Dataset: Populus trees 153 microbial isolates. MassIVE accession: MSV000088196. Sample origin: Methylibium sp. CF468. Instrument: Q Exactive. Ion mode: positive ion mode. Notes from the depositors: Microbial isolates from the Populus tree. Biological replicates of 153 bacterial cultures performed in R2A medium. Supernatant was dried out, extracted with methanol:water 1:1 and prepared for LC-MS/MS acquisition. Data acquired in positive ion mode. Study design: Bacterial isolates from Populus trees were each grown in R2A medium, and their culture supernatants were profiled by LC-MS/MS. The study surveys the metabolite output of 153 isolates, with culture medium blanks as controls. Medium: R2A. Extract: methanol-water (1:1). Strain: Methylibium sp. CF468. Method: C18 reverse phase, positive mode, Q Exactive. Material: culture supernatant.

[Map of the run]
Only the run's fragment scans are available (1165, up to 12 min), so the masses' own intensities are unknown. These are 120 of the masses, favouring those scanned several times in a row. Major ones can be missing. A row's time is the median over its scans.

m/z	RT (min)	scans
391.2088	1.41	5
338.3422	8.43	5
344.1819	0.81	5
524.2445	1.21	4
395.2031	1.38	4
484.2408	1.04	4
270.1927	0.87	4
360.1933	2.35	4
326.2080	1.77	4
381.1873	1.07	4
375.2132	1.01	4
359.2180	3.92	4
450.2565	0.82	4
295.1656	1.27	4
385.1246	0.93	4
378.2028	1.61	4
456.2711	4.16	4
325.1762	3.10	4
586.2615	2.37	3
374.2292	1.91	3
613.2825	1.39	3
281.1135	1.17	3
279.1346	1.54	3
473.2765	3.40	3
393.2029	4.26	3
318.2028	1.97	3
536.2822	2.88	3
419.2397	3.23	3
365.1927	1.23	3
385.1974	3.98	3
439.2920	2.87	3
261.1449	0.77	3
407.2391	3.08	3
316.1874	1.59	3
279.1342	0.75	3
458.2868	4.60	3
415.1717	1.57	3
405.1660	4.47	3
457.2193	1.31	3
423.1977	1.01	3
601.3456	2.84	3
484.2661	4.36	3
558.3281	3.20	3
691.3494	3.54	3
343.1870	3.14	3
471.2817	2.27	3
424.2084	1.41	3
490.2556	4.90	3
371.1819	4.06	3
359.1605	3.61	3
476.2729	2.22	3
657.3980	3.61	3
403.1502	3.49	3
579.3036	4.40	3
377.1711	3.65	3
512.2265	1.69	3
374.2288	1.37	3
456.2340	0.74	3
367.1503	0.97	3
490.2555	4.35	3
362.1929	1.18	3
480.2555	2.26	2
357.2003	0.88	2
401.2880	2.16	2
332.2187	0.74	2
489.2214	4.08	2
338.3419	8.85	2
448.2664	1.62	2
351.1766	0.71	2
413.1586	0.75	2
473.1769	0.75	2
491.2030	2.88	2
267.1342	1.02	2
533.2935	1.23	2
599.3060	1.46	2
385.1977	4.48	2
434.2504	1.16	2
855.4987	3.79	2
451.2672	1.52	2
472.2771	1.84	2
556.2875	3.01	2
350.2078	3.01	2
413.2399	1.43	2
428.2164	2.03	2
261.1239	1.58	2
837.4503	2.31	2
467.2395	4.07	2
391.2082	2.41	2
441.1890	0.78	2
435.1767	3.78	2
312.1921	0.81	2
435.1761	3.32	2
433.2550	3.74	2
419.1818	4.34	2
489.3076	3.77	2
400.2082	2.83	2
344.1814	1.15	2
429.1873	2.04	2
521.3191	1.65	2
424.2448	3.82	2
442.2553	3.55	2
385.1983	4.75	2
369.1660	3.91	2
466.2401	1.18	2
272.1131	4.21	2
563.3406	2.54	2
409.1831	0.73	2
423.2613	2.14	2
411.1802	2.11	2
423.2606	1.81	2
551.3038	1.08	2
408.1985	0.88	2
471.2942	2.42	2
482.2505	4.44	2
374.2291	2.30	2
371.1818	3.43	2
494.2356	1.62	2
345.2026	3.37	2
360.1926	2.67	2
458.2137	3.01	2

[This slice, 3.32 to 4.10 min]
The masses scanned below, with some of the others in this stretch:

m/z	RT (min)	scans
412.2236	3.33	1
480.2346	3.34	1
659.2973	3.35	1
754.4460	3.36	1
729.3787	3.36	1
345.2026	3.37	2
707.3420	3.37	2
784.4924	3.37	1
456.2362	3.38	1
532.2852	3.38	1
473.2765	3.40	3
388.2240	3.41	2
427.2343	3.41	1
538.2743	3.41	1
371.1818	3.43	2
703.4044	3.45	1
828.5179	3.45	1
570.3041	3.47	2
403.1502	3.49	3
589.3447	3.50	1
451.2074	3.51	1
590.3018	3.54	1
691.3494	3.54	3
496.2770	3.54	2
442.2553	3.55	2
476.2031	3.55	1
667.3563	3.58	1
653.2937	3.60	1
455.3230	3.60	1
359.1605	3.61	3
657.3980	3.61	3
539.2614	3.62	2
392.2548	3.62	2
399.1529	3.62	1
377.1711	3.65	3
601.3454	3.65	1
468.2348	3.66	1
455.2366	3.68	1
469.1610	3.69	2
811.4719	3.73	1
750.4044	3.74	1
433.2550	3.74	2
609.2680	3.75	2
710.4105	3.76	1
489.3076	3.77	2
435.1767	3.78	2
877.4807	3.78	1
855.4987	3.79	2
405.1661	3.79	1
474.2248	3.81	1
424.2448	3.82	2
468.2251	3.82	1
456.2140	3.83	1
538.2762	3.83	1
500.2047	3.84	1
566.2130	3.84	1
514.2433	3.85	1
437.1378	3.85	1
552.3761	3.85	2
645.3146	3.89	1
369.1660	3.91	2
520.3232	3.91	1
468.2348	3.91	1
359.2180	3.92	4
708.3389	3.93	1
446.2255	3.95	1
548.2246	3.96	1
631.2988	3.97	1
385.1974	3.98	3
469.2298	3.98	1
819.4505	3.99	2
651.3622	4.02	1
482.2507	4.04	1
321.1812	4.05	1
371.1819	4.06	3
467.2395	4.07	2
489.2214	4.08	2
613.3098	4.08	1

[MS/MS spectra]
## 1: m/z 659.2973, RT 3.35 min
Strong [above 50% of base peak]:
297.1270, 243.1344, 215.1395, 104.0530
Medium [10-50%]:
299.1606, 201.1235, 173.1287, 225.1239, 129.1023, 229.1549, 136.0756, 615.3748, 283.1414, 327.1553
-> Likely formula C29H46N4O11S ([M+H]+, ion C29H47N4O11S+). Confidence 0.74.
Fragment ions:
- 327.1553 = C15H23N2O6+
- 299.1606 = C14H23N2O5+
- 283.1414 = C12H19N4O4+
- 243.1344 = C11H19N2O4+
- 229.1549 = C11H21N2O3+
- 225.1239 = C11H17N2O3+
- 215.1395 = C10H19N2O3+
- 201.1235 = C9H17N2O3+
- 173.1287 = C8H17N2O2+
- 104.0530 = C4H10NS+

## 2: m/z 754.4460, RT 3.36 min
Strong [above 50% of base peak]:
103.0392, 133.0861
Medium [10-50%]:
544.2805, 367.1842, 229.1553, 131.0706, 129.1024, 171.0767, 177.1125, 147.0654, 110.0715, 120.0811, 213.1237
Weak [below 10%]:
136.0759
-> Tentative composition C32H68NO18+. A better scan would help confirm this. Confidence 0.77.
Fragment ions:
- 177.1125 = C8H17O4+
- 147.0654 = C6H11O4+
- 133.0861 = C6H13O3+
- 131.0706 = C6H11O3+
- 103.0392 = C4H7O3+

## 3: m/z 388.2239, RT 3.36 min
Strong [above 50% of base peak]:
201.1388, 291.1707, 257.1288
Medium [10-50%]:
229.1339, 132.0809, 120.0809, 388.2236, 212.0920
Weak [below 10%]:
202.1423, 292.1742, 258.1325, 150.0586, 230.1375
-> Likely formula C21H29N3O4 ([M+H]+, ion C21H30N3O4+). Confidence 0.86.
Fragment ions:
- 388.2236 = precursor
- 291.1707 = C16H23N2O3+ (C5H7NO lost)
- 257.1288 = C15H17N2O2+ (C6H13NO2 lost)
- 229.1339 = C14H17N2O+ (C7H13NO3 lost)
- 212.0920 = C10H14NO4+ (C11H16N2 lost)
- 201.1388 = C13H17N2+ (C8H13NO4 lost)
- 132.0809 = C9H10N+

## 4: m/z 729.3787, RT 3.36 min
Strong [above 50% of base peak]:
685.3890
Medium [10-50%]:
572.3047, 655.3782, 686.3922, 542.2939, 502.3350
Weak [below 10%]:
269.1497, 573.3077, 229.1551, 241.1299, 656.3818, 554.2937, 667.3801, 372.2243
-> Precursor loses CO2 to 685.3890, C2H2O3 to 655.3782.

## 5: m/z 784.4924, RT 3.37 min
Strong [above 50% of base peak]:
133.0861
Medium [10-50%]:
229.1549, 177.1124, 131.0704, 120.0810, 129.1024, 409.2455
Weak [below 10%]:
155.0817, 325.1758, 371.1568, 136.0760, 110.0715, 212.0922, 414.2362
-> Likely HO-PEG17-OH, OCCOCCOCCOCCOCCOCCOCCOCCOCCOCCOCCOCCOCCOCCOCCOCCOCCO or a close isomer (C34H70O18, [M+NH4]+). Confidence 0.82. Class: Organooxygen compounds.
Structure candidates for C34H70O18 [M+NH4]+, most likely first:
- HO-PEG17-OH, OCCOCCOCCOCCOCCOCCOCCOCCOCCOCCOCCOCCOCCOCCOCCOCCOCCO, p=35%
- not listed, p=65%
Fragment ions:
- 409.2455 = C22H35NO6+•
- 212.0922 = C10H14NO4+
- 177.1124 = C8H17O4+
- 133.0861 = C6H13O3+
- 131.0704 = C6H11O3+

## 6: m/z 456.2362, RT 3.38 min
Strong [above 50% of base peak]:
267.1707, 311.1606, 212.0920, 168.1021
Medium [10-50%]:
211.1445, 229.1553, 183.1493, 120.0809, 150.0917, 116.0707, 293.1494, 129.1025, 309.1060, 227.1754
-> Low-mass fragments fit 150.0917 C9H12NO+, 116.0707 C5H10NO2+.

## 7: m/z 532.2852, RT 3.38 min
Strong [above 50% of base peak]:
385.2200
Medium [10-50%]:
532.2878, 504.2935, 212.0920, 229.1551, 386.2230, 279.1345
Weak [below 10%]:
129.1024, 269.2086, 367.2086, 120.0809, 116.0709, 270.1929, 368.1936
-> Low-mass fragments fit 116.0709 C5H10NO2+.

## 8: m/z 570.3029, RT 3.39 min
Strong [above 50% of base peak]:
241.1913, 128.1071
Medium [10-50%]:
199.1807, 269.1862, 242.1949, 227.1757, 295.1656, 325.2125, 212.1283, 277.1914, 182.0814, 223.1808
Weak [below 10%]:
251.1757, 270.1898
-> Low-mass fragments fit 128.1071 C7H14NO+.

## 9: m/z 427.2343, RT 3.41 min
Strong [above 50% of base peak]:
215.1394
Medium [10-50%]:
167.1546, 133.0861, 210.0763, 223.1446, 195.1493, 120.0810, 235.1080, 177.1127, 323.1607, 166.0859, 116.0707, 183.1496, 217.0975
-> Likely formula C23H30N4O4 ([M+H]+, ion C23H31N4O4+). A better scan would help confirm this. Confidence 0.87.
Fragment ions:
- 235.1080 = C12H15N2O3+ (C11H16N2O lost)
- 223.1446 = C12H19N2O2+
- 217.0975 = C12H13N2O2+
- 215.1394 = C10H19N2O3+
- 210.0763 = C10H12NO4+
- 195.1493 = C11H19N2O+
- 183.1496 = C10H19N2O+
- 167.1546 = C10H19N2+
- 166.0859 = C9H12NO2+
- 116.0707 = C5H10NO2+

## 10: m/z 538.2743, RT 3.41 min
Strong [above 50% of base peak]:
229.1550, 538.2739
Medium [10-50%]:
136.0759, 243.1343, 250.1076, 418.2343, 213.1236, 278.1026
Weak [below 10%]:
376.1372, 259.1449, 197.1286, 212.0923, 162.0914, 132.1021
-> Tentative composition C26H40N3O9+. A better scan would help confirm this. Confidence 0.66.
Fragment ions:
- 538.2739 = precursor
- 418.2343 = C22H32N3O5+ (C4H8O4 lost)
- 278.1026 = C14H16NO5+
- 259.1449 = C15H19N2O2+
- 250.1076 = C13H16NO4+
- 243.1343 = C11H19N2O4+
- 229.1550 = C11H21N2O3+
- 213.1236 = C10H17N2O3+
- 212.0923 = C10H14NO4+
- 197.1286 = C10H17N2O2+
- 162.0914 = C10H12NO+
- 132.1021 = C6H14NO2+

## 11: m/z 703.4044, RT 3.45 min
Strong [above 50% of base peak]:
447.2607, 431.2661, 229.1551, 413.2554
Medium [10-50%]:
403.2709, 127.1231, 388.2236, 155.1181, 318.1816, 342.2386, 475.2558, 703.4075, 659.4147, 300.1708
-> Precursor loses CO2 to 659.4147. Low-mass fragments fit 155.1181 C8H15N2O+, 127.1231 C7H15N2+.

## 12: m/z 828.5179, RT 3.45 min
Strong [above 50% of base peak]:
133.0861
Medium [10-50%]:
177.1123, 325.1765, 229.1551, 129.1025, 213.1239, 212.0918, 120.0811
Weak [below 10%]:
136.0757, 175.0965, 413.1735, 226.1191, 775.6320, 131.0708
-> Tentative composition C36H78NO19+. A better scan would help confirm this. Confidence 0.73.
Structure candidates for C36H74O19 [M+NH4]+, most likely first:
- OCCOCCOCCOCCOCCOCCOCCOCCOCCOCCOCCOCCOCCOCCOCCOCCOCCOCCO, p=27%
- not listed, p=73%
Fragment ions:
- 212.0918 = C10H14NO4+
- 177.1123 = C8H17O4+
- 175.0965 = C8H15O4+
- 133.0861 = C6H13O3+
- 131.0708 = C6H11O3+

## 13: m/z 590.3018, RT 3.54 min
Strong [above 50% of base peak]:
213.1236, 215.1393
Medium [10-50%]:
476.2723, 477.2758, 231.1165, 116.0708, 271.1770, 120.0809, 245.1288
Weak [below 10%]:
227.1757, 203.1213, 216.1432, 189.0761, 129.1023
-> Low-mass fragments fit 116.0708 C5H10NO2+.

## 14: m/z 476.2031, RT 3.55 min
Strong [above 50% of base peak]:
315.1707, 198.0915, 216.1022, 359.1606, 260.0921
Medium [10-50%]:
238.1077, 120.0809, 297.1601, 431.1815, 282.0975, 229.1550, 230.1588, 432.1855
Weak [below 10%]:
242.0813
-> Precursor loses CH3NO to 431.1815. Formula candidates: C23H30N3O8+ 0.44.

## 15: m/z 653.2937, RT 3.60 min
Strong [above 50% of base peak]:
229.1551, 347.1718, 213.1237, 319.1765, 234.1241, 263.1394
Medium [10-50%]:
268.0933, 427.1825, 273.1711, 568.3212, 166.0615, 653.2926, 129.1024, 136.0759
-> Unknown.

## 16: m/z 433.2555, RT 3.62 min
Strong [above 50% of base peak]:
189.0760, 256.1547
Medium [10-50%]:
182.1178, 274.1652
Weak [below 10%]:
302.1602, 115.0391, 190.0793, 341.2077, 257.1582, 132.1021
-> Likely formula C20H36N2O8 ([M+H]+, ion C20H37N2O8+). Confidence 0.92. Class: Carboxylic acids and derivatives.
Fragment ions:
- 341.2077 = C17H29N2O5+ (C3H8O3 lost)
- 302.1602 = C14H24NO6+ (C6H13NO2 lost)
- 274.1652 = C13H24NO5+ (C7H13NO3 lost)
- 256.1547 = C13H22NO4+ (C7H15NO4 lost)
- 189.0760 = C8H13O5+
- 182.1178 = C10H16NO2+
- 132.1021 = C6H14NO2+
- 115.0391 = C5H7O3+

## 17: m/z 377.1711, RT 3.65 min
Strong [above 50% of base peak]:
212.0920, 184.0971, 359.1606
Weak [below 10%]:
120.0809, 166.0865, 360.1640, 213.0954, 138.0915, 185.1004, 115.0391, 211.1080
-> Likely formula C19H24N2O6 ([M+H]+, ion C19H25N2O6+). Confidence 1.00. Class: Carboxylic acids and derivatives.
Structure candidates for C19H24N2O6 [M+H]+, most likely first:
- O=C(O)CCCC(=O)N1CCCC1C(=O)NC(Cc1ccccc1)C(=O)O (in silico), p=16%
- not listed, p=84%
Fragment ions:
- 359.1606 = C19H23N2O5+ (H2O lost)
- 212.0920 = C10H14NO4+ (C9H11NO2 lost)
- 211.1080 = C10H15N2O3+ (C9H10O3 lost)
- 184.0971 = C9H14NO3+ (C10H11NO3 lost)
- 166.0865 = C9H12NO2+
- 138.0915 = C8H12NO+
- 115.0391 = C5H7O3+

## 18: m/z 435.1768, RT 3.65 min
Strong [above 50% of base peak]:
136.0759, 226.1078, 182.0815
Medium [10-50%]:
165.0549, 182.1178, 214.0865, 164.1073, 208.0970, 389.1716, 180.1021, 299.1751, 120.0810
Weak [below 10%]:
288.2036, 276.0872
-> Likely formula C21H26N2O8 ([M+H]+, ion C21H27N2O8+). Confidence 0.90. Class: Carboxylic acids and derivatives.
Fragment ions:
- 389.1716 = C20H25N2O6+ (CH2O2 lost)
- 299.1751 = C18H23N2O2+ (C3H4O6 lost)
- 276.0872 = C14H14NO5+ (C7H13NO3 lost)
- 226.1078 = C11H16NO4+
- 214.0865 = C13H12NO2+
- 208.0970 = C11H14NO3+
- 182.1178 = C10H16NO2+
- 182.0815 = C9H12NO3+
- 180.1021 = C10H14NO2+
- 165.0549 = C9H9O3+
- 164.1073 = C10H14NO+

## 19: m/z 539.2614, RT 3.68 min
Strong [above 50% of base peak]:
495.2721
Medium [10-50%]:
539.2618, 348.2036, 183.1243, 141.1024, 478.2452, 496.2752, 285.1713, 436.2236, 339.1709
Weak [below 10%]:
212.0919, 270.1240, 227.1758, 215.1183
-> Likely formula C27H34N6O6 ([M+H]+, ion C27H35N6O6+). Confidence 0.94. Class: Carboxylic acids and derivatives.
Fragment ions:
- 539.2618 = precursor
- 495.2721 = C26H35N6O4+ (CO2 lost)
- 478.2452 = C26H32N5O4+ (CH3NO2 lost)
- 436.2236 = C25H30N3O4+ (C2H5N3O2 lost)
- 348.2036 = C17H26N5O3+ (C10H9NO3 lost)
- 339.1709 = C20H23N2O3+
- 285.1713 = C16H21N4O+
- 270.1240 = C15H16N3O2+
- 227.1758 = C12H23N2O2+
- 215.1183 = C13H15N2O+
- 212.0919 = C10H14NO4+
- 183.1243 = C8H15N4O+
- 141.1024 = C7H13N2O+

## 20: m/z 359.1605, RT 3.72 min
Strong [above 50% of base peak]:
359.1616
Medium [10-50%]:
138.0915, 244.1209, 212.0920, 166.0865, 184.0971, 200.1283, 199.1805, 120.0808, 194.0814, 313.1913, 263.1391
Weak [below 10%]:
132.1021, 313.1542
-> Elutes with scan 17, and the two masses fit one molecule, C19H24N2O6, as [M+H]+ there and [M+H-H2O]+ here. So this ion is probably C19H23N2O5+.
Fragment ions:
- 359.1616 = precursor
- 313.1542 = C18H21N2O3+ (CH2O2 lost)
- 263.1391 = C14H19N2O3+ (C5H4O2 lost)
- 244.1209 = C14H16N2O2+•
- 212.0920 = C10H14NO4+ (C9H9NO lost)
- 200.1283 = C10H18NO3+ (C9H5NO2 lost)
- 194.0814 = C10H12NO3+ (C9H11NO2 lost)
- 184.0971 = C9H14NO3+ (C10H9NO2 lost)
- 166.0865 = C9H12NO2+ (C10H11NO3 lost)
- 138.0915 = C8H12NO+
- 132.1021 = C6H14NO2+

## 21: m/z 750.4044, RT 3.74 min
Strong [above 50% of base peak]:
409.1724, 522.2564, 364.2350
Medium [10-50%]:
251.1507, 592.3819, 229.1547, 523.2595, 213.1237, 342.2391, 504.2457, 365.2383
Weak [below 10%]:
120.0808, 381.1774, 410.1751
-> Unassigned.

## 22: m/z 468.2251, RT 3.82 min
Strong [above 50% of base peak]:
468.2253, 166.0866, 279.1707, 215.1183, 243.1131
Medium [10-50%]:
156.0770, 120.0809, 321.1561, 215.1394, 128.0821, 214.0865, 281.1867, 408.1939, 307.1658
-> Low-mass fragments fit 156.0770 C6H10N3O2+, 128.0821 C5H10N3O+. Formula candidates: C24H30N5O5+ 0.11.

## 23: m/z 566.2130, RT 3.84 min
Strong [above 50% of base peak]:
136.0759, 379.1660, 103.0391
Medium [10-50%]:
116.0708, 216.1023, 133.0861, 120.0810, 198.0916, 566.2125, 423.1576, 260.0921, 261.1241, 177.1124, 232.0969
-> Low-mass fragments fit 133.0861 C6H13O3+, 116.0708 C5H10NO2+, 103.0391 C4H7O3+. Formula candidates: C29H32N3O9+ 0.13.

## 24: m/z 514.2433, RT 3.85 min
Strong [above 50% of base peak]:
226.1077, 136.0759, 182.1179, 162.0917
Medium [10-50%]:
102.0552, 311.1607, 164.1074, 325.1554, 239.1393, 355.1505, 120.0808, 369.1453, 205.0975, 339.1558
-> Low-mass fragments fit 164.1074 C10H14NO+, 102.0552 C4H8NO2+.

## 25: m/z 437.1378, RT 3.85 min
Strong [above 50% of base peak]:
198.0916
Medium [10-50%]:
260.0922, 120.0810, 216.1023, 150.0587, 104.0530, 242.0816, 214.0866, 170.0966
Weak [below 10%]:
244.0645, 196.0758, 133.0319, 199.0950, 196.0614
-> Formula candidates: C20H25N2O7S+ 0.72. The first would be C20H24N2O7S as [M+H]+. Under C20H25N2O7S+: fragment formulas: 260.0922 C14H14NO4+, 244.0645 C10H14NO4S+, 242.0816 C14H12NO3+, 216.1023 C13H14NO2+, 214.0866 C13H12NO2+, 198.0916 C13H12NO+, 196.0758 C13H10NO+, 196.0614 C9H10NO4+, 170.0966 C12H12N+, 150.0587 C5H12NO2S+, 133.0319 C5H9O2S+, 104.0530 C4H10NS+.

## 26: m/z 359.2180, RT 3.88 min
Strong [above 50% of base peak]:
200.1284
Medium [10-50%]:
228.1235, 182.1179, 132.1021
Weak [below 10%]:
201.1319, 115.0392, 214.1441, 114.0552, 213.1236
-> Likely formula C17H30N2O6 ([M+H]+, ion C17H31N2O6+). Confidence 0.99. Class: Carboxylic acids and derivatives.
Fragment ions:
- 228.1235 = C11H18NO4+ (C6H13NO2 lost)
- 214.1441 = C11H20NO3+ (C6H11NO3 lost)
- 213.1236 = C10H17N2O3+ (C7H14O3 lost)
- 200.1284 = C10H18NO3+ (C7H13NO3 lost)
- 182.1179 = C10H16NO2+ (C7H15NO4 lost)
- 132.1021 = C6H14NO2+
- 115.0392 = C5H7O3+
- 114.0552 = C5H8NO2+

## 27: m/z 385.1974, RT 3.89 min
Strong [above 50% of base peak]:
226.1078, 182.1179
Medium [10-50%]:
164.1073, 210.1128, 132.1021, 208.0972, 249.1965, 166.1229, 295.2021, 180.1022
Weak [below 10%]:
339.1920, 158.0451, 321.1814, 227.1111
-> Likely formula C18H28N2O7 ([M+H]+, ion C18H29N2O7+). Confidence 0.84. Class: Carboxylic acids and derivatives.
Fragment ions:
- 339.1920 = C17H27N2O5+ (CH2O2 lost)
- 321.1814 = C17H25N2O4+ (CH2O2 + H2O lost)
- 295.2021 = C16H27N2O3+ (C2H2O4 lost)
- 249.1965 = C15H25N2O+ (C3H4O6 lost)
- 226.1078 = C11H16NO4+ (C7H13NO3 lost)
- 210.1128 = C11H16NO3+ (C7H13NO4 lost)
- 208.0972 = C11H14NO3+ (C7H15NO4 lost)
- 182.1179 = C10H16NO2+
- 180.1022 = C10H14NO2+
- 166.1229 = C10H16NO+
- 164.1073 = C10H14NO+
- 158.0451 = C6H8NO4+
- 132.1021 = C6H14NO2+

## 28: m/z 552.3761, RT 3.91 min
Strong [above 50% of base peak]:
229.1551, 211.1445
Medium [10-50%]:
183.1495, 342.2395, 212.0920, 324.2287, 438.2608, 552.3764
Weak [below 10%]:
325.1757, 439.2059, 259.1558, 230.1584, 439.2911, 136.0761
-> Likely formula C28H49N5O6 ([M+H]+, ion C28H50N5O6+). Confidence 0.95.
Structure candidates for C28H49N5O6 [M+H]+, most likely first:
- CCC(C)C(N)C(=O)N1CCCC1C(=O)NC(C(=O)N1CCCC1C(=O)NC(C(=O)O)C(C)CC)C(C)CC (in silico), p=10%
- CC(C)CC(NC(=O)C(CC(C)C)NC(=O)C1CCCN1C(=O)C(CC(C)C)NC(=O)C1CCCN1)C(=O)O, p=4%
- not listed, p=86%
Fragment ions:
- 552.3764 = precursor
- 439.2911 = C22H39N4O5+ (C6H11NO lost)
- 438.2608 = C22H36N3O6+ (C6H14N2 lost)
- 342.2395 = C17H32N3O4+
- 325.1757 = C16H25N2O5+
- 324.2287 = C17H30N3O3+
- 259.1558 = C14H19N4O+
- 229.1551 = C11H21N2O3+
- 212.0920 = C10H14NO4+
- 211.1445 = C11H19N2O2+
- 183.1495 = C10H19N2O+

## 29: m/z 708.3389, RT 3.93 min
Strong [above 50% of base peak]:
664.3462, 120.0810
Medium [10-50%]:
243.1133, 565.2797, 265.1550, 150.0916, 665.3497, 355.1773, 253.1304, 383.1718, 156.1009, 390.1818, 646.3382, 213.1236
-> Low-mass fragments fit 150.0916 C9H12NO+.

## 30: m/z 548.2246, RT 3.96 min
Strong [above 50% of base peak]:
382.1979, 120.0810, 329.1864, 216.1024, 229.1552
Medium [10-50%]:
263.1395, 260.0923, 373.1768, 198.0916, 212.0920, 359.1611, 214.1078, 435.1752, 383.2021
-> Formula candidates: C26H34N3O10+ 0.18.

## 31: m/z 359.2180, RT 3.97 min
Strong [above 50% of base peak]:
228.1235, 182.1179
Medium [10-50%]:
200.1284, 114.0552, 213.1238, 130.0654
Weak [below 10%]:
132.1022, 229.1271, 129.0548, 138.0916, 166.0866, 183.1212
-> Likely formula C17H30N2O6 ([M+H]+, ion C17H31N2O6+). Confidence 0.97. Class: Carboxylic acids and derivatives.
Fragment ions:
- 228.1235 = C11H18NO4+ (C6H13NO2 lost)
- 213.1238 = C10H17N2O3+ (C7H14O3 lost)
- 200.1284 = C10H18NO3+ (C7H13NO3 lost)
- 182.1179 = C10H16NO2+ (C7H15NO4 lost)
- 166.0866 = C9H12NO2+ (C8H19NO4 lost)
- 138.0916 = C8H12NO+
- 132.1022 = C6H14NO2+
- 130.0654 = C9H8N+
- 129.0548 = C6H9O3+
- 114.0552 = C5H8NO2+

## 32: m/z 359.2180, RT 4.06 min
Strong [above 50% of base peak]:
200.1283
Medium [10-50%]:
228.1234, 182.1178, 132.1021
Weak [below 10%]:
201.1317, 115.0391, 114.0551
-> Likely formula C17H30N2O6 ([M+H]+, ion C17H31N2O6+). Confidence 1.00. Class: Carboxylic acids and derivatives.
Fragment ions:
- 228.1234 = C11H18NO4+ (C6H13NO2 lost)
- 200.1283 = C10H18NO3+ (C7H13NO3 lost)
- 182.1178 = C10H16NO2+ (C7H15NO4 lost)
- 132.1021 = C6H14NO2+
- 115.0391 = C5H7O3+
- 114.0551 = C5H8NO2+

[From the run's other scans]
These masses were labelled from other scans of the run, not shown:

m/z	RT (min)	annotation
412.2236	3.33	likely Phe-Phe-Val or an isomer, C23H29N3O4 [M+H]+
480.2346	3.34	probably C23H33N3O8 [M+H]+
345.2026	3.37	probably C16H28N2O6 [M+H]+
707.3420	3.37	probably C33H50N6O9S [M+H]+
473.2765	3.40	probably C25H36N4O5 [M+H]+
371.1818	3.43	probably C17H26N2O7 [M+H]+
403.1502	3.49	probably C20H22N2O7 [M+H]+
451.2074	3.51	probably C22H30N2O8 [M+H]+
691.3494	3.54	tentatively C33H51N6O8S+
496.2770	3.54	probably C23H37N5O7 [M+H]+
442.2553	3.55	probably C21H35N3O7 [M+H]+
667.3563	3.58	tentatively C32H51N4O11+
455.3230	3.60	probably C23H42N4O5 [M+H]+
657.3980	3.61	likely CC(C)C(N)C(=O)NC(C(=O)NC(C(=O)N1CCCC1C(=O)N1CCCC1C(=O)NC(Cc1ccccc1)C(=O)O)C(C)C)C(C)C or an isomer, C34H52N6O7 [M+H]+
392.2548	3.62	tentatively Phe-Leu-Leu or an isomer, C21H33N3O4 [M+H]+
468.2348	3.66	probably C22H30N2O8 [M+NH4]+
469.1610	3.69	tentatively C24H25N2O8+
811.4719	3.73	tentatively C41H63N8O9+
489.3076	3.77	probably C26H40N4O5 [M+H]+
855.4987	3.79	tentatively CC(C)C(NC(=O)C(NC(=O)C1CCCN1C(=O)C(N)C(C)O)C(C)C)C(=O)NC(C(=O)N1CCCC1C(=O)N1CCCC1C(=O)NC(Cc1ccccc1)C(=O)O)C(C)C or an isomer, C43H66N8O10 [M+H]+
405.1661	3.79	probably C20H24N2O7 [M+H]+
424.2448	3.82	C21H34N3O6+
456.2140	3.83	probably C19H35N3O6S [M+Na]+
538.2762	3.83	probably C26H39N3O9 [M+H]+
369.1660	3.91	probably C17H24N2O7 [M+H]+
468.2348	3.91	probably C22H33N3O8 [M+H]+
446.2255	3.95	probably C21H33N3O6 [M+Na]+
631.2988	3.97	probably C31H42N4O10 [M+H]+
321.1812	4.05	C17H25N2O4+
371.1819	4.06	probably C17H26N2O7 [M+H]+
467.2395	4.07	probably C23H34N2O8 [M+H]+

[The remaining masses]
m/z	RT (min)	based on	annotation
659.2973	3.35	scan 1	probably C29H46N4O11S [M+H]+
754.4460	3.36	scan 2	tentatively C32H68NO18+
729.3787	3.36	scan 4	no label
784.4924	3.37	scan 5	likely HO-PEG17-OH or an isomer, C34H70O18 [M+NH4]+, usually a lab contaminant
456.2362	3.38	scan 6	no label
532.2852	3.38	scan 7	no label
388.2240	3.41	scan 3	probably C21H29N3O4 [M+H]+
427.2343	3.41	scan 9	probably C23H30N4O4 [M+H]+
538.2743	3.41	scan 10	tentatively C26H40N3O9+
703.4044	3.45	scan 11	no label
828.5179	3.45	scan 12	tentatively C36H78NO19+
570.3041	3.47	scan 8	no label
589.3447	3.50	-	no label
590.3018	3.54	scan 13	no label
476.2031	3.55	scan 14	no label
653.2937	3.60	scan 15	no label
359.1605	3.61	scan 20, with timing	probably [M+H-H2O]+ of the molecule that gives 377.1711 (C19H24N2O6)
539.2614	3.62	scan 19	probably C27H34N6O6 [M+H]+
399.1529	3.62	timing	probably [M+Na]+ of the molecule that gives 377.1711 (C19H24N2O6)
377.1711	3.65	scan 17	probably C19H24N2O6 [M+H]+
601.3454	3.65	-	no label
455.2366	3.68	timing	probably [M+Na]+ of the molecule that gives 433.2550 (C20H36N2O8)
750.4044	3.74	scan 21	no label
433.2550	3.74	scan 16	probably C20H36N2O8 [M+H]+
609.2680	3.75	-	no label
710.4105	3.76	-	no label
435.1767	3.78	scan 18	probably C21H26N2O8 [M+H]+
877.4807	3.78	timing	probably [M+Na]+ of the molecule that gives 855.4987 (C43H66N8O10)
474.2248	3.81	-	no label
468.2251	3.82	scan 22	no label
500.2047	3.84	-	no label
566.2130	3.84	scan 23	no label
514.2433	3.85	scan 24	no label
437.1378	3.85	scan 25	no label
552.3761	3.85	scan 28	probably C28H49N5O6 [M+H]+
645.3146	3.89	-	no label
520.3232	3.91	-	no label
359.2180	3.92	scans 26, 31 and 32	probably C17H30N2O6 [M+H]+
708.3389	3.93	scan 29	no label
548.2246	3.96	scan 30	no label
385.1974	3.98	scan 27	probably C18H28N2O7 [M+H]+
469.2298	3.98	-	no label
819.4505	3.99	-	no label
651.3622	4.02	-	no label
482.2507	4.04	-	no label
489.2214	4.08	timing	probably [M+Na]+ of the molecule that gives 467.2395 (C23H34N2O8)
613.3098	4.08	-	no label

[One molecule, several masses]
- At 3.65 min, 3 masses probably come from one molecule, C19H24N2O6: 377.1711 [M+H]+, 399.1529 [M+Na]+ and 359.1605 [M+H-H2O]+.
- At 3.74 min, 2 masses probably come from one molecule, C20H36N2O8: 433.2550 [M+H]+ and 455.2366 [M+Na]+.
- At 3.79 min, 2 masses probably come from one molecule, tentatively CC(C)C(NC(=O)C(NC(=O)C1CCCN1C(=O)C(N)C(C)O)C(C)C)C(=O)NC(C(=O)N1CCCC1C(=O)N1CCCC1C(=O)NC(Cc1ccccc1)C(=O)O)C(C)C or an isomer (C43H66N8O10): 855.4987 [M+H]+ and 877.4807 [M+Na]+.
- At 4.07 min, 2 masses probably come from one molecule, C23H34N2O8: 467.2395 [M+H]+ and 489.2214 [M+Na]+.